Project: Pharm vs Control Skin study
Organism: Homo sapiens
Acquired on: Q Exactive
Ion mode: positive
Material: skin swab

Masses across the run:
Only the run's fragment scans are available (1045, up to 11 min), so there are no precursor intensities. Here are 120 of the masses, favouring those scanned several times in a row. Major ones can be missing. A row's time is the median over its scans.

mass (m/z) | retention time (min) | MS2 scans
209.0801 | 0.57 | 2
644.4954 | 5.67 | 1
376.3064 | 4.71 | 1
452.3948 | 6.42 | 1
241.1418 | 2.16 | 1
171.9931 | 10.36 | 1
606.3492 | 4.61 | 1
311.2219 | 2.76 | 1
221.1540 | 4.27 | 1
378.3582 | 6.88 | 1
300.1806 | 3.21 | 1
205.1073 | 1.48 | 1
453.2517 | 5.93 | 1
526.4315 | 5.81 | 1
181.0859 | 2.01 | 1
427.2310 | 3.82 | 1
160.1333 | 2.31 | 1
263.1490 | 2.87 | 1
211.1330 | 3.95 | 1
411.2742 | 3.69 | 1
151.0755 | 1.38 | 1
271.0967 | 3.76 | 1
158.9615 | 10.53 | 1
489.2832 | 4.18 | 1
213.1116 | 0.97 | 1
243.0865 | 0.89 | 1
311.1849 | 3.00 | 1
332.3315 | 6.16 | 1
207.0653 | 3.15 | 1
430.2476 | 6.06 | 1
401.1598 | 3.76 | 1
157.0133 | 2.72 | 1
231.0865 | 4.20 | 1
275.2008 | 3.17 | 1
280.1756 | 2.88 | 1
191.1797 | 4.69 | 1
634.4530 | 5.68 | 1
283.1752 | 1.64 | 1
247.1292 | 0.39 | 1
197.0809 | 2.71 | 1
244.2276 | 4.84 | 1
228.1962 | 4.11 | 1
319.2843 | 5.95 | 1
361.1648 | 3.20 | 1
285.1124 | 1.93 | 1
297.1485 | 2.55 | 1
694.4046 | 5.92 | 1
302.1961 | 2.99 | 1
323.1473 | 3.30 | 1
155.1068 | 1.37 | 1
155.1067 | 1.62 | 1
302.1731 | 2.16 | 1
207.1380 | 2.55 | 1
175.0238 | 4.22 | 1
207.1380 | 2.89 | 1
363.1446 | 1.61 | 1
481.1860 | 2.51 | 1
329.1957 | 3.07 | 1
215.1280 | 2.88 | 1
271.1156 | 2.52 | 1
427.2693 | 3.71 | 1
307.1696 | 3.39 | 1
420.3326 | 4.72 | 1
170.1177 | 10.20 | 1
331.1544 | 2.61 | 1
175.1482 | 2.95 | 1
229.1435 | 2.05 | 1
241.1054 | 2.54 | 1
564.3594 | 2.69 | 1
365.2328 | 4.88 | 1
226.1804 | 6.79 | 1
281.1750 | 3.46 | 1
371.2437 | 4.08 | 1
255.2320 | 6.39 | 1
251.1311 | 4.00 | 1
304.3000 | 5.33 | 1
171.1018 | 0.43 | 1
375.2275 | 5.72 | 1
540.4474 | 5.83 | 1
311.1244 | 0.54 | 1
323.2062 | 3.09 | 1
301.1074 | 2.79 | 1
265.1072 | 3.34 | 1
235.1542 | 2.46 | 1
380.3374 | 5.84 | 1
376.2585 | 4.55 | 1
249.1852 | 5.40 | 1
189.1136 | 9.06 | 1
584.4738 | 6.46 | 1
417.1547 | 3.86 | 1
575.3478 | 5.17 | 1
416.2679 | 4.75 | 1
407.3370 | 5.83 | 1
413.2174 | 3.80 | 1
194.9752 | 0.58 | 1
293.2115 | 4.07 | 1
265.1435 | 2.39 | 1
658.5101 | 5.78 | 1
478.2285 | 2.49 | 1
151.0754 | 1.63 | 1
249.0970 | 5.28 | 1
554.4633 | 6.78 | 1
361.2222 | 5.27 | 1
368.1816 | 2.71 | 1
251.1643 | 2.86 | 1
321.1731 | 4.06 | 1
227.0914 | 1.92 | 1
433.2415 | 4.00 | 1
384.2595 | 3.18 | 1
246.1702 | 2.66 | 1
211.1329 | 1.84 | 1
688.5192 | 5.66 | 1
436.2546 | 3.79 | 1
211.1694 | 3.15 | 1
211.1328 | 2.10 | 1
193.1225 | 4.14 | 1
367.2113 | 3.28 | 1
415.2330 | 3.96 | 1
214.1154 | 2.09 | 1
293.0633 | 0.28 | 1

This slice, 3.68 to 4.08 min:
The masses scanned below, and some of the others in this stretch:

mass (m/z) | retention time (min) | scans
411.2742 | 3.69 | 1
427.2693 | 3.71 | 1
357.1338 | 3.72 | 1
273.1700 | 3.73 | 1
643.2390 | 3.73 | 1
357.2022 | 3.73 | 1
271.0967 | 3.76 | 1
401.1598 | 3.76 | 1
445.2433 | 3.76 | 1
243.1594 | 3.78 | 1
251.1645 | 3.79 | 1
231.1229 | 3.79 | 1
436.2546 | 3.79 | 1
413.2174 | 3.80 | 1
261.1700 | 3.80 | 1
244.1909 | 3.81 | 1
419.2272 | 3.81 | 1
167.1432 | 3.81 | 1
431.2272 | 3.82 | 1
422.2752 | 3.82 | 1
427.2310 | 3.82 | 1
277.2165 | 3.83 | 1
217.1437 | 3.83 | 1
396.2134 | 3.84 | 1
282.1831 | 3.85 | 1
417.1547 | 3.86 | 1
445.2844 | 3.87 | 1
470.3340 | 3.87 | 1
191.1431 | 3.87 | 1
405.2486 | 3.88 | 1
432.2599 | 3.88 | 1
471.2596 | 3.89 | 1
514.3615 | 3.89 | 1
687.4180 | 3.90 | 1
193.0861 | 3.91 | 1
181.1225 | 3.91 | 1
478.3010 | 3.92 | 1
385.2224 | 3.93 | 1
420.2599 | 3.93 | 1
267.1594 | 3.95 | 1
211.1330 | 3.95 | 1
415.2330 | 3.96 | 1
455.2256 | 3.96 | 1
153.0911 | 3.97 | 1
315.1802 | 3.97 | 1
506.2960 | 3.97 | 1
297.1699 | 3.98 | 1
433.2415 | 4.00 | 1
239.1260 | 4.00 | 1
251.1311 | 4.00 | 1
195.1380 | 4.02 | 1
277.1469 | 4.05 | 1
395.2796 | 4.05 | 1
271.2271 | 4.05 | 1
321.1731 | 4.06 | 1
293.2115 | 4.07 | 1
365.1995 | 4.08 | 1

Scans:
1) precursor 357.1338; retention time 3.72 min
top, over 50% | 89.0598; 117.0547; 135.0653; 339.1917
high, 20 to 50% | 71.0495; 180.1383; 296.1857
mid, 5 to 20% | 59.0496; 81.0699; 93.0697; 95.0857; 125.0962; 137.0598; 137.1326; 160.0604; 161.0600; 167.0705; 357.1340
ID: Ion formula C20H21O6+; adduct and structure open. This scan alone may not settle the call.
Assigned peaks:
59.0496 C3H7O+
71.0495 C4H7O+
81.0699 C6H9+
89.0598 C4H9O2+
93.0697 C7H9+
95.0857 C7H11+
117.0547 C5H9O3+
125.0962 C8H13O+
135.0653 C5H11O4+
137.0598 C8H9O2+
161.0600 C10H9O2+
167.0705 C9H11O3+
357.1340 C20H21O6+ (precursor)

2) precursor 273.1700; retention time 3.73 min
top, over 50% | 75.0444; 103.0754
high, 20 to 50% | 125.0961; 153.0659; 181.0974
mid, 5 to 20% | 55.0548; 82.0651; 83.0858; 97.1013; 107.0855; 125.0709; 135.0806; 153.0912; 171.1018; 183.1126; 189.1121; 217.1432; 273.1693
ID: Ion C14H25O5+, likely [M+H]+ of C14H24O5; structure open. This scan alone may not settle the call.
Assigned peaks:
55.0548 C4H7+
75.0444 C3H7O2+
83.0858 C6H11+
97.1013 C7H13+
103.0754 C5H11O2+
107.0855 C8H11+
125.0961 C8H13O+
135.0806 C9H11O+
153.0912 C9H13O2+
171.1018 C9H15O3+
189.1121 C9H17O4+ (loss of C5H8O)
217.1432 C11H21O4+ (loss of C3H4O)
273.1693 C14H25O5+ (precursor)

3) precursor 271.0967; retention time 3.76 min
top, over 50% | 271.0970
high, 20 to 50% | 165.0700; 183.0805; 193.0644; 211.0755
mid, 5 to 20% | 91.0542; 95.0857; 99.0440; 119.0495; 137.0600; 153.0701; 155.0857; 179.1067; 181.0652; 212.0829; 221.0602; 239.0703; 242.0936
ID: Tentatively COc1cc(C=Cc2ccc(O)c(C=O)c2)ccc1O or a related isomer (C16H14O4, [M+H]+). Likely class: Stilbenes.
Assigned peaks:
91.0542 C7H7+
99.0440 C5H7O2+
119.0495 C8H7O+
137.0600 C8H9O2+
153.0701 C12H9+
155.0857 C12H11+
165.0700 C13H9+
181.0652 C13H9O+ (loss of C3H6O3)
183.0805 C13H11O+ (loss of C3H4O3)
193.0644 C14H9O+ (loss of C2H6O3)
211.0755 C14H11O2+ (loss of C2H4O2)
212.0829 C14H12O2+•
221.0602 C15H9O2+
239.0703 C15H11O3+ (loss of CH4O)
242.0936 C15H14O3+•
271.0970 C16H15O4+ (precursor)
Ranked candidates for C16H14O4 [M+H]+:
COc1cc(C=Cc2ccc(O)c(C=O)c2)ccc1O, p=12%
COc1cc(C=Cc2ccc(O)cc2)cc(C=O)c1O (in silico), p=5%
other, p=83%

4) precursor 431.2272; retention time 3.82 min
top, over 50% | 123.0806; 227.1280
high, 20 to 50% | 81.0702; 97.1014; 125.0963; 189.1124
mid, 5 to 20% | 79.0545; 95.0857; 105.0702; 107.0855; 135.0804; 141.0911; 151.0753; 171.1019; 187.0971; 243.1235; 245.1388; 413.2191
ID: Best ion formula, uncertain: C21H35O9+.
Assigned peaks:
79.0545 C6H7+
81.0702 C6H9+
95.0857 C7H11+
97.1014 C7H13+
105.0702 C8H9+
107.0855 C8H11+
123.0806 C8H11O+
125.0963 C8H13O+
135.0804 C9H11O+
141.0911 C8H13O2+
151.0753 C9H11O2+
171.1019 C9H15O3+
187.0971 C9H15O4+
189.1124 C9H17O4+
227.1280 C12H19O4+
243.1235 C12H19O5+
245.1388 C12H21O5+

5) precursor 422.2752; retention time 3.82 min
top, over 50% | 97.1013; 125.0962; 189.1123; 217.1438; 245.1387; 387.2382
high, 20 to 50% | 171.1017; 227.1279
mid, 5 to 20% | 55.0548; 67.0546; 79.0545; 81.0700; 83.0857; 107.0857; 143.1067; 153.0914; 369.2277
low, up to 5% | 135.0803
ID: Best ion formula, uncertain: C20H40NO8+.
Assigned peaks:
55.0548 C4H7+
67.0546 C5H7+
79.0545 C6H7+
81.0700 C6H9+
83.0857 C6H11+
97.1013 C7H13+
107.0857 C8H11+
125.0962 C8H13O+
135.0803 C9H11O+
143.1067 C8H15O2+
153.0914 C9H13O2+
171.1017 C9H15O3+
189.1123 C9H17O4+
217.1438 C11H21O4+
227.1279 C12H19O4+
245.1387 C12H21O5+
369.2277 C20H33O6+ (loss of 2 H2O + NH3)
387.2382 C20H35O7+ (loss of H2O + NH3)

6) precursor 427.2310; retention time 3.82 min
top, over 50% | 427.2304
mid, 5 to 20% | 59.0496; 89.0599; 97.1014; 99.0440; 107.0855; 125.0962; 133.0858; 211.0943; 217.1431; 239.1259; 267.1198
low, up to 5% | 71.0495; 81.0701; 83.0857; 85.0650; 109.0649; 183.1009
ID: Best ion formula, uncertain: C20H36NaO8+.
Assigned peaks:
59.0496 C3H7O+
71.0495 C4H7O+
81.0701 C6H9+
83.0857 C6H11+
85.0650 C5H9O+
89.0599 C4H9O2+
97.1014 C7H13+
99.0440 C5H7O2+
107.0855 C8H11+
109.0649 C7H9O+
125.0962 C8H13O+
133.0858 C6H13O3+
183.1009 C10H15O3+
211.0943 C9H16NaO4+
217.1431 C11H21O4+
239.1259 C11H20NaO4+
267.1198 C12H20NaO5+
427.2304 C20H36NaO8+ (precursor)

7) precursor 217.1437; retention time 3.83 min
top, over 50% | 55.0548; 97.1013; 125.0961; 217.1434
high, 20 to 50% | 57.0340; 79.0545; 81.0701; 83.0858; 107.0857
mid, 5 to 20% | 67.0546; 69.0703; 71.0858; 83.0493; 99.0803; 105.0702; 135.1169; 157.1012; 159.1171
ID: A weak lead: MG 8:0;O, C11H22O5, [M+H-H2O]+.
Assigned peaks:
55.0548 C4H7+
57.0340 C3H5O+
67.0546 C5H7+
69.0703 C5H9+
71.0858 C5H11+
79.0545 C6H7+
81.0701 C6H9+
83.0493 C5H7O+
83.0858 C6H11+
97.1013 C7H13+
99.0803 C6H11O+
105.0702 C8H9+
107.0857 C8H11+
125.0961 C8H13O+ (loss of C3H8O3)
135.1169 C10H15+
217.1434 C11H21O4+ (precursor)

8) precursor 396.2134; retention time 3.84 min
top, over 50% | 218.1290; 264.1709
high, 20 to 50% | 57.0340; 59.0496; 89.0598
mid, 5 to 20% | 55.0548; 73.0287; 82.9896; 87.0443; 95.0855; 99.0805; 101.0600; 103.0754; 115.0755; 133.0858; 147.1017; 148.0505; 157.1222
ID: Losses from the precursor: C5H8O4 to 264.1709. Ranked ion formulas (unconfirmed): C19H30N3O6+, score 0.64. The first would be C19H29N3O6 as [M+H]+. If C19H30N3O6+: fragments: 264.1709 C14H22N3O2+, 218.1290 C12H16N3O+, 157.1222 C9H17O2+, 148.0505 C7H6N3O+, 147.1017 C7H15O3+, 133.0858 C6H13O3+, 115.0755 C6H11O2+, 103.0754 C5H11O2+, 101.0600 C5H9O2+, 99.0805 C6H11O+, 95.0855 C7H11+, 89.0598 C4H9O2+, 87.0443 C4H7O2+, 73.0287 C3H5O2+, 59.0496 C3H7O+, 57.0340 C3H5O+, 55.0548 C4H7+. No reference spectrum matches.

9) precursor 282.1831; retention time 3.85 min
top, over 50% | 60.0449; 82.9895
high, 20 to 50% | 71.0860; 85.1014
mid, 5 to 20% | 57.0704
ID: By mass alone: 85.1014 C6H13+, 71.0860 C5H11+, 60.0449 C2H6NO+. Ranked ion formulas (unconfirmed): C12H29NO4P+, score 0.15. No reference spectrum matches.

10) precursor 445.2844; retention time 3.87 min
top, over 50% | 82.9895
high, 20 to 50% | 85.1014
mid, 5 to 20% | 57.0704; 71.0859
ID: By mass alone: 85.1014 C6H13+, 71.0859 C5H11+. No formula scored well. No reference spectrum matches.

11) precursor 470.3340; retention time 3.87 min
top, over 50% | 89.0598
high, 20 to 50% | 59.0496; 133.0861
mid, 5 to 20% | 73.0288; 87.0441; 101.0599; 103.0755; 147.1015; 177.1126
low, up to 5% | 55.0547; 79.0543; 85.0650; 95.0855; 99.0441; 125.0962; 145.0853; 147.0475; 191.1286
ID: Ion C22H48NO9+, likely [M+NH4]+ of C22H44O9; structure open.
Assigned peaks:
59.0496 C3H7O+
73.0288 C3H5O2+
87.0441 C4H7O2+
89.0598 C4H9O2+
99.0441 C5H7O2+
101.0599 C5H9O2+
103.0755 C5H11O2+
133.0861 C6H13O3+
147.1015 C7H15O3+
177.1126 C8H17O4+
191.1286 C9H19O4+
Ranked candidates for C22H44O9 [M+NH4]+:
C=CCOCCOCCOCCOCCOCCOCCOCCOCCOC(C)C, p=16%
other, p=84%

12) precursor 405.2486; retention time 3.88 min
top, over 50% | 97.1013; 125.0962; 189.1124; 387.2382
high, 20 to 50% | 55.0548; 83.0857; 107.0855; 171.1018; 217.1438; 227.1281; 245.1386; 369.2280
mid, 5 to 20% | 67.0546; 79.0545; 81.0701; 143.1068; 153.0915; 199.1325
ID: Best ion formula, uncertain: C20H37O8+.
Assigned peaks:
55.0548 C4H7+
67.0546 C5H7+
79.0545 C6H7+
81.0701 C6H9+
83.0857 C6H11+
97.1013 C7H13+
107.0855 C8H11+
125.0962 C8H13O+
143.1068 C8H15O2+
153.0915 C9H13O2+
171.1018 C9H15O3+
189.1124 C9H17O4+
199.1325 C11H19O3+
217.1438 C11H21O4+
227.1281 C12H19O4+
245.1386 C12H21O5+
369.2280 C20H33O6+ (loss of 2 H2O)
387.2382 C20H35O7+ (loss of H2O)

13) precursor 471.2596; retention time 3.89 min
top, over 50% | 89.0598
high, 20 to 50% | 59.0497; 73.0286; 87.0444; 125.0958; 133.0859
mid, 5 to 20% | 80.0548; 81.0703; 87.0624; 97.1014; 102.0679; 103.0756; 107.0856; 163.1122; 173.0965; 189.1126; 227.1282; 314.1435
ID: Best ion formula, uncertain: C24H39O9+. This scan alone may not settle the call.
Assigned peaks:
59.0497 C3H7O+
73.0286 C3H5O2+
81.0703 C6H9+
87.0444 C4H7O2+
89.0598 C4H9O2+
97.1014 C7H13+
103.0756 C5H11O2+
107.0856 C8H11+
125.0958 C8H13O+
133.0859 C6H13O3+
163.1122 C11H15O+
173.0965 C12H13O+
189.1126 C9H17O4+
227.1282 C12H19O4+

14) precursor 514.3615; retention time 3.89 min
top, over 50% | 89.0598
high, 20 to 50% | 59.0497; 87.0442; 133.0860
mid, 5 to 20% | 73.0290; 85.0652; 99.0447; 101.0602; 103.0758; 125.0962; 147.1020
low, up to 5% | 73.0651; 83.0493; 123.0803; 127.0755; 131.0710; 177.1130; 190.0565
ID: By mass alone: 147.1020 C7H15O3+, 133.0860 C6H13O3+, 125.0962 C8H13O+, 103.0758 C5H11O2+, 101.0602 C5H9O2+, 89.0598 C4H9O2+, 87.0442 C4H7O2+, 85.0652 C5H9O+. Often a marker: 133.0860 (polyethylene glycol unit), 89.0598 (polyethylene glycol unit); isomers are possible. No formula scored well. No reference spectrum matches.

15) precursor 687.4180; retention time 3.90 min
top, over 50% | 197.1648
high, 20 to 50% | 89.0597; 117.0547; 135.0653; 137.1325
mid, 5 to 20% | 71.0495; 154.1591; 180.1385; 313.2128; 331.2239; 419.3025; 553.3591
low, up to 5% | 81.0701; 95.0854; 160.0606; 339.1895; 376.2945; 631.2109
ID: By mass alone: 154.1591 C10H20N+, 137.1325 C10H17+, 135.0653 C5H11O4+, 117.0547 C5H9O3+, 89.0597 C4H9O2+, 71.0495 C4H7O+. Often a marker: 89.0597 (polyethylene glycol unit); isomers are possible. Ranked ion formulas (unconfirmed): C33H59N4O11+, score 0.09. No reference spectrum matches.

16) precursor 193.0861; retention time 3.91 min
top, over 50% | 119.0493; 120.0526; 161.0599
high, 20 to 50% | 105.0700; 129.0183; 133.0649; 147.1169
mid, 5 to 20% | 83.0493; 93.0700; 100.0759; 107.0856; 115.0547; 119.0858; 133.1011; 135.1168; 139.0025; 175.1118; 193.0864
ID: Ion formula C11H13O3+; adduct and structure open.
Assigned peaks:
83.0493 C5H7O+
93.0700 C7H9+
105.0700 C8H9+ (loss of C3H4O3)
107.0856 C8H11+ (loss of C3H2O3)
115.0547 C9H7+ (loss of C2H6O3)
119.0493 C8H7O+ (loss of C3H6O2)
119.0858 C9H11+ (loss of C2H2O3)
133.0649 C9H9O+ (loss of C2H4O2)
161.0599 C10H9O2+ (loss of CH4O)
193.0864 C11H13O3+ (precursor)

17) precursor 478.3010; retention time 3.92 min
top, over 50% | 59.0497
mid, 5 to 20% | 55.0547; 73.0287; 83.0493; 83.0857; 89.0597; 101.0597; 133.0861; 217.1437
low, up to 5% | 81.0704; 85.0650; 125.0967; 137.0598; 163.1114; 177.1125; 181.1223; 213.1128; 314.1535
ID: Best ion formula, uncertain: C23H44NO9+.
Assigned peaks:
55.0547 C4H7+
59.0497 C3H7O+
73.0287 C3H5O2+
83.0493 C5H7O+
83.0857 C6H11+
89.0597 C4H9O2+
101.0597 C5H9O2+
125.0967 C8H13O+
133.0861 C6H13O3+
217.1437 C11H21O4+

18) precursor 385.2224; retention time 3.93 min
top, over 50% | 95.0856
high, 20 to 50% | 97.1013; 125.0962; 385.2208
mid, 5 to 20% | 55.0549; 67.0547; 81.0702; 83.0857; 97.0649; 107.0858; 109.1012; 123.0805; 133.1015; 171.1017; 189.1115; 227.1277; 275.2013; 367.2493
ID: Ion C20H33O7+, likely [M+H]+ of C20H32O7; structure open. This scan alone may not settle the call.
Assigned peaks:
55.0549 C4H7+
67.0547 C5H7+
81.0702 C6H9+
83.0857 C6H11+
95.0856 C7H11+
97.0649 C6H9O+
97.1013 C7H13+
107.0858 C8H11+
109.1012 C8H13+
123.0805 C8H11O+
125.0962 C8H13O+
133.1015 C10H13+
171.1017 C9H15O3+
189.1115 C9H17O4+
227.1277 C12H19O4+
275.2013 C18H27O2+
385.2208 C20H33O7+ (precursor)

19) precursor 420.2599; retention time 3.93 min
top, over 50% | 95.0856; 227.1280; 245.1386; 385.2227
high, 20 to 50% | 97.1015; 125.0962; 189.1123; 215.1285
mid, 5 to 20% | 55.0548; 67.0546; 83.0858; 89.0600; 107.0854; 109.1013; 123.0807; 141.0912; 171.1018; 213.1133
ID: Best ion formula, uncertain: C20H38NO8+.
Assigned peaks:
55.0548 C4H7+
67.0546 C5H7+
83.0858 C6H11+
89.0600 C4H9O2+
95.0856 C7H11+
97.1015 C7H13+
107.0854 C8H11+
109.1013 C8H13+
123.0807 C8H11O+
125.0962 C8H13O+
141.0912 C8H13O2+
171.1018 C9H15O3+
189.1123 C9H17O4+
213.1133 C11H17O4+
215.1285 C11H19O4+
227.1280 C12H19O4+
245.1386 C12H21O5+
385.2227 C20H33O7+ (loss of H2O + NH3)

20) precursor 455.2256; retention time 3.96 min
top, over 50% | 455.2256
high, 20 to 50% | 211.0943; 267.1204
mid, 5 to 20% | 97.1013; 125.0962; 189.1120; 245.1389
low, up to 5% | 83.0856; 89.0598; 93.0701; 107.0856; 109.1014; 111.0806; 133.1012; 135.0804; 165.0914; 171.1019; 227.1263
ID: Best ion formula, uncertain: C21H36NaO9+.
Assigned peaks:
83.0856 C6H11+
89.0598 C4H9O2+
93.0701 C7H9+
97.1013 C7H13+
107.0856 C8H11+
109.1014 C8H13+
111.0806 C7H11O+
125.0962 C8H13O+
133.1012 C10H13+
165.0914 C10H13O2+
171.1019 C9H15O3+
189.1120 C9H17O4+
211.0943 C9H16NaO4+
245.1389 C12H21O5+
267.1204 C12H20NaO5+
455.2256 C21H36NaO9+ (precursor)

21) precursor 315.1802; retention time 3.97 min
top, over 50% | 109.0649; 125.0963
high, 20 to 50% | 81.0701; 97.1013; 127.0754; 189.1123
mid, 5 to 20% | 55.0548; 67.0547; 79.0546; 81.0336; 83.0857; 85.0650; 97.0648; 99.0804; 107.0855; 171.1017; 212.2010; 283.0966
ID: Ion C16H27O6+, likely [M+H]+ of C16H26O6; structure open.
Assigned peaks:
55.0548 C4H7+
67.0547 C5H7+
79.0546 C6H7+
81.0336 C5H5O+
81.0701 C6H9+
83.0857 C6H11+
85.0650 C5H9O+
97.0648 C6H9O+
97.1013 C7H13+
99.0804 C6H11O+
107.0855 C8H11+
109.0649 C7H9O+
125.0963 C8H13O+
127.0754 C7H11O2+
171.1017 C9H15O3+
189.1123 C9H17O4+

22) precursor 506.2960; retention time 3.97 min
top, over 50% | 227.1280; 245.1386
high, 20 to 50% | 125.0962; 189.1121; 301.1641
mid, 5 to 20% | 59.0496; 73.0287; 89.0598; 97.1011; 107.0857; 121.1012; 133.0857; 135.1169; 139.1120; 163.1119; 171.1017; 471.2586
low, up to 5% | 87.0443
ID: Best ion formula, uncertain: C24H44NO10+.
Assigned peaks:
59.0496 C3H7O+
73.0287 C3H5O2+
89.0598 C4H9O2+
97.1011 C7H13+
107.0857 C8H11+
121.1012 C9H13+
125.0962 C8H13O+
133.0857 C6H13O3+
135.1169 C10H15+
139.1120 C9H15O+
163.1119 C11H15O+
171.1017 C9H15O3+
189.1121 C9H17O4+
227.1280 C12H19O4+
245.1386 C12H21O5+
301.1641 C15H25O6+
471.2586 C24H39O9+ (loss of H2O + NH3)

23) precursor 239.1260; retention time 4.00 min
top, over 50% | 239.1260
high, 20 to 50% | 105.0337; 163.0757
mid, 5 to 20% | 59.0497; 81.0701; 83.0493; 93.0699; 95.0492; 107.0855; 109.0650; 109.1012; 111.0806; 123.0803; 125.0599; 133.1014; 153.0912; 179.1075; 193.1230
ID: By mass alone: 153.0912 C9H13O2+, 133.1014 C10H13+, 125.0599 C7H9O2+, 123.0803 C8H11O+, 111.0806 C7H11O+, 109.1012 C8H13+, 109.0650 C7H9O+, 107.0855 C8H11+, 95.0492 C6H7O+, 93.0699 C7H9+, 83.0493 C5H7O+, 81.0701 C6H9+, 59.0497 C3H7O+. Ranked ion formulas (unconfirmed): C11H20NaO4+, score 0.09. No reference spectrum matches.

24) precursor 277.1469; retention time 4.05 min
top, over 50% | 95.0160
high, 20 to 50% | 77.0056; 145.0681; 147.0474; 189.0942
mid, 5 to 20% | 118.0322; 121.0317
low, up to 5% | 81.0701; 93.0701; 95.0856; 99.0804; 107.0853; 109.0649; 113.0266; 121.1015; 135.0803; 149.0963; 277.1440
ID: Ranked ion formulas (unconfirmed): C13H25O4S+, score 0.81. The first would be C13H24O4S as [M+H]+. If C13H25O4S+: assigned ions: 189.0942 C9H17O2S+, 147.0474 C6H11O2S+, 145.0681 C7H13OS+, 121.0317 C4H9O2S+, 109.0649 C7H9O+, 95.0160 C2H7O2S+, 77.0056 C2H5OS+. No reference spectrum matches.

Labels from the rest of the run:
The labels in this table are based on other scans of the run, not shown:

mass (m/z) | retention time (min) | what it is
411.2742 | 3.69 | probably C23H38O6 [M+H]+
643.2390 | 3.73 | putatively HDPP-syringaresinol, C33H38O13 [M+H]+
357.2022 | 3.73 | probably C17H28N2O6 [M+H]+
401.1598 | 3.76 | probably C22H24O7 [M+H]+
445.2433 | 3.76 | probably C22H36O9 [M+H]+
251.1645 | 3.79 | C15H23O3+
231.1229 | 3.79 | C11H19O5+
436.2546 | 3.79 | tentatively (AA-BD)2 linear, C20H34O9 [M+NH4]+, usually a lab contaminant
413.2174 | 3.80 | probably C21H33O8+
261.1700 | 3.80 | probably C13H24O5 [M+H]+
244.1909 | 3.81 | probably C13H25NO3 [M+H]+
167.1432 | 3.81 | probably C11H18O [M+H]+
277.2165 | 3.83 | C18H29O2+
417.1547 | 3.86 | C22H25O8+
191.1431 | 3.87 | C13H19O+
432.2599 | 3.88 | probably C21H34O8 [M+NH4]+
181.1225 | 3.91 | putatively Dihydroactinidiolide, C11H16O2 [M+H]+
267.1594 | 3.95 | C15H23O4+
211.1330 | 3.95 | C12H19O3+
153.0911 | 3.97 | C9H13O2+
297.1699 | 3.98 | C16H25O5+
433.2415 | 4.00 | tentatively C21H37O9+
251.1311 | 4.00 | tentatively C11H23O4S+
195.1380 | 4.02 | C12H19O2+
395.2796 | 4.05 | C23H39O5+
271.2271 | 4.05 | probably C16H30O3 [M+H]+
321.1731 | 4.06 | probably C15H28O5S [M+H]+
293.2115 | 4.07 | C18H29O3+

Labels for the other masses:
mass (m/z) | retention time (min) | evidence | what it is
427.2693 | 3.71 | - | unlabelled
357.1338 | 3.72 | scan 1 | probably C20H21O6+
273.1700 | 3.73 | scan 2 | probably C14H24O5 [M+H]+
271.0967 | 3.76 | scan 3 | tentatively COc1cc(C=Cc2ccc(O)c(C=O)c2)ccc1O or an isomer, C16H14O4 [M+H]+
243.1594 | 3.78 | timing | probably [M+H-H2O]+ of the molecule that gives 261.1700 (C13H24O5)
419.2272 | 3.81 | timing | probably [M+H]+ of the molecule that gives 436.2546 (tentatively (AA-BD)2 linear), usually a lab contaminant
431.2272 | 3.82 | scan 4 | tentatively C21H35O9+
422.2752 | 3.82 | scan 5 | tentatively C20H40NO8+
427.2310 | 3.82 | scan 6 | tentatively C20H36NaO8+
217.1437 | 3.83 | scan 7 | tentatively MG 8:0;O, C11H22O5 [M+H-H2O]+
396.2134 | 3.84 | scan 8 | unlabelled
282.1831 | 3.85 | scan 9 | unlabelled
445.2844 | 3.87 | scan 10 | unlabelled
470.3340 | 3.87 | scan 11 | probably C22H44O9 [M+NH4]+
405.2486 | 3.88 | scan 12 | tentatively C20H37O8+
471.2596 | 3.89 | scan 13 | tentatively C24H39O9+
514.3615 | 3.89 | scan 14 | unlabelled
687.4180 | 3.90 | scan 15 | unlabelled
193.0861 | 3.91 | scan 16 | C11H13O3+
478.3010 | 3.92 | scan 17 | tentatively C23H44NO9+
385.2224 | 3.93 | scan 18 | probably C20H32O7 [M+H]+
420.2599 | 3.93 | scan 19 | tentatively C20H38NO8+
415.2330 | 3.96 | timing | probably [M+H]+ of the molecule that gives 432.2599 (C21H34O8)
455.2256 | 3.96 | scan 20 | tentatively C21H36NaO9+
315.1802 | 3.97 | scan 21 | probably C16H26O6 [M+H]+
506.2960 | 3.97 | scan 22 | tentatively C24H44NO10+
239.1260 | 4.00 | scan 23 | unlabelled
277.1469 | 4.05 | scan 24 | unlabelled
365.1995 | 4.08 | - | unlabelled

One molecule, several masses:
- At 3.79 min, 2 masses probably come from one molecule, tentatively (AA-BD)2 linear (C20H34O9), usually a lab contaminant: 436.2546 [M+NH4]+ and 419.2272 [M+H]+.
- At 3.80 min, 2 masses probably come from one molecule, C13H24O5: 261.1700 [M+H]+ and 243.1594 [M+H-H2O]+.
- At 3.88 min, 2 masses probably come from one molecule, C21H34O8: 432.2599 [M+NH4]+ and 415.2330 [M+H]+.